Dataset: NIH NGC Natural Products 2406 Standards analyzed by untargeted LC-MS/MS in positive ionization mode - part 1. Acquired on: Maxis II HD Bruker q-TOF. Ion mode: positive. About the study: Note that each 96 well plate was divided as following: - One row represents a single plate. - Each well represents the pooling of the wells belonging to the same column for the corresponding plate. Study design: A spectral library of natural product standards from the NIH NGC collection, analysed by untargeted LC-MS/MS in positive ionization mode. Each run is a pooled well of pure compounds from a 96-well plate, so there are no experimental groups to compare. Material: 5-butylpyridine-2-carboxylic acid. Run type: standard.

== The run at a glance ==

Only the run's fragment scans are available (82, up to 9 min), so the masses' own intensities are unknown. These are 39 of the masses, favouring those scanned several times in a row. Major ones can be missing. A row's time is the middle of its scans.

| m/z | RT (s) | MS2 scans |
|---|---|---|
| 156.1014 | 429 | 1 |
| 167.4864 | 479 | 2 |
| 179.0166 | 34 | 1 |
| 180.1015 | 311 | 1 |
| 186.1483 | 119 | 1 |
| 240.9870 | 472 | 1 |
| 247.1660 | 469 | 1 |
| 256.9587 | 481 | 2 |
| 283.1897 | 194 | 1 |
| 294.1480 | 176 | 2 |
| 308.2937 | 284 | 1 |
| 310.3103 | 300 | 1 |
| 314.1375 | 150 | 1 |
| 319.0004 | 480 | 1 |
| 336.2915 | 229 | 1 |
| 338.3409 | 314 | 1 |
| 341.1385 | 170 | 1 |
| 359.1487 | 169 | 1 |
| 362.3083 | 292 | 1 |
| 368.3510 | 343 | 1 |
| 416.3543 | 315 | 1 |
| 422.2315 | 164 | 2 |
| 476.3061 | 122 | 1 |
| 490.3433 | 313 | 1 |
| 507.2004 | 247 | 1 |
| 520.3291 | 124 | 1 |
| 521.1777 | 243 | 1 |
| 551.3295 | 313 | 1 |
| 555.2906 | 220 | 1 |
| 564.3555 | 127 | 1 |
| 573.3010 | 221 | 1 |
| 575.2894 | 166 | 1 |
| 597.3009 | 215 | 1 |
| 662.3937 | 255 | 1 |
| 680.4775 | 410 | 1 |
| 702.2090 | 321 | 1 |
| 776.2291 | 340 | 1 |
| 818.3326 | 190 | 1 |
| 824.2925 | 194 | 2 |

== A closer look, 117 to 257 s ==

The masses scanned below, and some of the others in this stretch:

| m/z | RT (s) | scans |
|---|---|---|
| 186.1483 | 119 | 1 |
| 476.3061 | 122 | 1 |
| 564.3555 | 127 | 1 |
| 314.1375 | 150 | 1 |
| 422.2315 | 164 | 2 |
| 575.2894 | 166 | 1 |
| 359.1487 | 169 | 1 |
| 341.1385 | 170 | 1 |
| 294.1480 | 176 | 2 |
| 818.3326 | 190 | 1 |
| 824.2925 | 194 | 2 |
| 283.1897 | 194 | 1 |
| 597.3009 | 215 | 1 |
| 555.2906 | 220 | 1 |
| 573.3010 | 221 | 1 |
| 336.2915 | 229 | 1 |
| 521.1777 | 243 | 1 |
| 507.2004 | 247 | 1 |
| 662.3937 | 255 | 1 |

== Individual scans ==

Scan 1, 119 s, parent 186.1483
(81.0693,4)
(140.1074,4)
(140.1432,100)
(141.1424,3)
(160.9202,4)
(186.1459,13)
Ion C10H20NO2+, likely [M+H]+ of C10H19NO2; structure open. (p = 0.77). Class: Carboxylic acids and derivatives.
Peak formulas, by exact mass:
  m/z 140.1432 C9H18N+ loss of CH2O2
  m/z 81.0693 C6H9+ loss of C4H11NO2

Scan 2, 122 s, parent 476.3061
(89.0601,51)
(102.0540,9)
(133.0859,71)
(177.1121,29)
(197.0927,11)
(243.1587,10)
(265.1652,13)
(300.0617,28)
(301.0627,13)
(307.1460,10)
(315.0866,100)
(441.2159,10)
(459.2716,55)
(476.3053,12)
Ion formula probably C20H46NO11+.

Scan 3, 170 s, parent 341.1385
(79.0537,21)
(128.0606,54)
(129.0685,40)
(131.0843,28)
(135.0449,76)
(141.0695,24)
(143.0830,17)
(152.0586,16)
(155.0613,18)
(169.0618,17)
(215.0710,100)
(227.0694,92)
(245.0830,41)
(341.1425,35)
Ion formula probably C20H21O5+. (p = 0.57).
Peak formulas, by exact mass:
  m/z 341.1425 C20H21O5+ (precursor)
  m/z 245.0830 C14H13O4+ loss of C6H8O
  m/z 227.0694 C14H11O3+ loss of C6H10O2
  m/z 215.0710 C13H11O3+ loss of C7H10O2
  m/z 141.0695 C11H9+
  m/z 135.0449 C8H7O2+
  m/z 131.0843 C10H11+
  m/z 129.0685 C10H9+
  m/z 79.0537 C6H7+

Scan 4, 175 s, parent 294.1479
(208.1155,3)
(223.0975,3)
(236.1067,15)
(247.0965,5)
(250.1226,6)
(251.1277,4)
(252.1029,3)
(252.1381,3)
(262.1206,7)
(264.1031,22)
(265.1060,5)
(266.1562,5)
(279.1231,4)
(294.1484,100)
Ion C19H20NO2+, likely [M+H]+ of C19H19NO2; structure open. (p = 0.88).
Peak formulas, by exact mass:
  m/z 294.1484 C19H20NO2+ (precursor)
  m/z 266.1562 C18H20NO+ loss of CO
  m/z 264.1031 C17H14NO2+ loss of C2H6
  m/z 262.1206 C18H16NO+ loss of CH4O
  m/z 252.1381 C17H18NO+ loss of C2H2O
  m/z 252.1029 C16H14NO2+ loss of C3H6
  m/z 250.1226 C17H16NO+ loss of C2H4O
  m/z 236.1067 C16H14NO+ loss of C3H6O

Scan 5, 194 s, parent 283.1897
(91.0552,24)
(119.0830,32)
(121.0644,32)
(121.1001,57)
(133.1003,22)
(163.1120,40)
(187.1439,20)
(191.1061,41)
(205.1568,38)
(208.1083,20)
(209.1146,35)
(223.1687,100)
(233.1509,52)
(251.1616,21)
Ion C16H27O4+, likely [M+H]+ of C16H26O4; structure open. (p = 0.80).
Peak formulas, by exact mass:
  m/z 251.1616 C15H23O3+ loss of CH4O
  m/z 233.1509 C15H21O2+
  m/z 223.1687 C14H23O2+ loss of C2H4O2
  m/z 205.1568 C14H21O+ loss of C2H6O3
  m/z 163.1120 C11H15O+ loss of C5H12O3
  m/z 133.1003 C10H13+ loss of C6H14O4
  m/z 121.1001 C9H13+ loss of C7H14O4
  m/z 121.0644 C8H9O+ loss of C8H18O3
  m/z 91.0552 C7H7+ loss of C9H20O4
Ranked candidates for C16H26O4 [M+H]+:
  11% COC(=O)CC(C)C1(C(=O)C(C)C)CCC(C)C(=O)C1 (in silico)
  89% other

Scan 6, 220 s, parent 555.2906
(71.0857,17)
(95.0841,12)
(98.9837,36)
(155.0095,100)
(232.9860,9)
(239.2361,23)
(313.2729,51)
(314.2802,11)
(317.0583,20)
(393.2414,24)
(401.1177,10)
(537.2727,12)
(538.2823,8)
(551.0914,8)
Tentatively the lipid LPI 16:0 (C25H49O12P, [M+H-H2O]+). (p = 0.51).
Peak formulas, by exact mass:
  m/z 401.1177 C14H26O11P+ loss of C11H22
  m/z 393.2414 C19H38O6P+ loss of C6H10O5
  m/z 313.2729 C19H37O3+
  m/z 239.2361 C16H31O+
  m/z 232.9860 C7H6O7P+
  m/z 155.0095 C3H8O5P+
  m/z 98.9837 H4O4P+
  m/z 95.0841 C7H11+
  m/z 71.0857 C5H11+

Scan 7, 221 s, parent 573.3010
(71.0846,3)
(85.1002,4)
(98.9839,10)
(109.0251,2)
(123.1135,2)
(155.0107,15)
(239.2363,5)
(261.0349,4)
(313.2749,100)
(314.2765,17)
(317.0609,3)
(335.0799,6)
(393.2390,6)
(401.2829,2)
Elutes with scan 6, and together they fit one molecule, C25H49O12P, as [M+H-H2O]+ there and [M+H]+ here. Probably LPI 16:0, C25H49O12P, as [M+H]+. (p = 0.89).
Peak formulas, by exact mass:
  m/z 393.2390 C19H38O6P+ loss of C6H12O6
  m/z 313.2749 C19H37O3+
  m/z 239.2363 C16H31O+
  m/z 155.0107 C3H8O5P+
  m/z 98.9839 H4O4P+

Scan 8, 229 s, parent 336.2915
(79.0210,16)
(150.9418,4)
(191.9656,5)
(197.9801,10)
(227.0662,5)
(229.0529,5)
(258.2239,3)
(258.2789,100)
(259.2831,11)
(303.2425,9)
Ion formula probably C21H38NO2+.

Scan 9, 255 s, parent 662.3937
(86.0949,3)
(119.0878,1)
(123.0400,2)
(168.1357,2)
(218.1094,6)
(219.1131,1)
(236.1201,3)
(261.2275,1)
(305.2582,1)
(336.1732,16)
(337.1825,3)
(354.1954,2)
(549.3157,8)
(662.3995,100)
Tentatively Enniatin B, CC(C)C1OC(=O)C(C(C)C)N(C)C(=O)C(C(C)C)OC(=O)C(C(C)C)N(C)C(=O)C(C(C)C)OC(=O)C(C(C)C)N(C)C1=O (C33H57N3O9, [M+Na]+). (p = 0.56). Class: Peptidomimetics.
Peak formulas, by exact mass:
  m/z 662.3995 C33H57N3NaO9+ (precursor)
  m/z 261.2275 C15H30N2Na+
  m/z 236.1201 C15H14N3+
  m/z 168.1357 C8H19NNaO+
  m/z 86.0949 C5H12N+
Ranked candidates for C33H57N3O9 [M+Na]+:
  56% Enniatin B, CC(C)C1OC(=O)C(C(C)C)N(C)C(=O)C(C(C)C)OC(=O)C(C(C)C)N(C)C(=O)C(C(C)C)OC(=O)C(C(C)C)N(C)C1=O
  5% CCC(C)C1OC(=O)C(C(C)C)N(C)C(=O)C(C(C)C)OC(=O)C(C(C)C)N(C)C(=O)C(C(C)C)OC(=O)C(C(C)C)NC1=O
  4% CCC(C)C1OC(=O)C(C(C)C)N(C)C(=O)C(C(C)C)OC(=O)C(C(C)C)NC(=O)C(C(C)C)OC(=O)C(C(C)C)N(C)C1=O
  3% CCC(C)C1C(=O)OC(C(C)C)C(=O)N(C)C(CC)C(=O)OC(C(C)C)C(=O)N(C)C(C(C)C)C(=O)OC(C(C)C)C(=O)N1C (in silico)
  32% other

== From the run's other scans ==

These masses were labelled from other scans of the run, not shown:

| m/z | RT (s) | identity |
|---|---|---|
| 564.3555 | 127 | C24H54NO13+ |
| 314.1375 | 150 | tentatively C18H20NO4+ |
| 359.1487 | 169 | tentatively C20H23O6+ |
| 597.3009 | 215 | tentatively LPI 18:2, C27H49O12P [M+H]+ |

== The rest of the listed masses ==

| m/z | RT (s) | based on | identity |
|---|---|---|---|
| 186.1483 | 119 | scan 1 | probably C10H19NO2 [M+H]+ |
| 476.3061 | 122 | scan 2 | tentatively C20H46NO11+ |
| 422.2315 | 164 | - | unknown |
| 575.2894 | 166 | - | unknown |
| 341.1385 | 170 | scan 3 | tentatively C20H21O5+ |
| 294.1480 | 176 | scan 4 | probably C19H19NO2 [M+H]+ |
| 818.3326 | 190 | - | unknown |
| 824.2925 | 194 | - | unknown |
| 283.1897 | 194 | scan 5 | probably C16H26O4 [M+H]+ |
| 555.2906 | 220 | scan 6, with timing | probably [M+H-H2O]+ of the molecule that gives 573.3010 (likely LPI 16:0) |
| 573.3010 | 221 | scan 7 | likely LPI 16:0, C25H49O12P [M+H]+ |
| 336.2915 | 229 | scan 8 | tentatively C21H38NO2+ |
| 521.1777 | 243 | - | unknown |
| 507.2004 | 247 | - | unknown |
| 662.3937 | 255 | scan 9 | tentatively Enniatin B, C33H57N3O9 [M+Na]+ |

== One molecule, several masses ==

- At 221 s, 2 masses probably come from one molecule, likely LPI 16:0 (C25H49O12P): 573.3010 [M+H]+ and 555.2906 [M+H-H2O]+.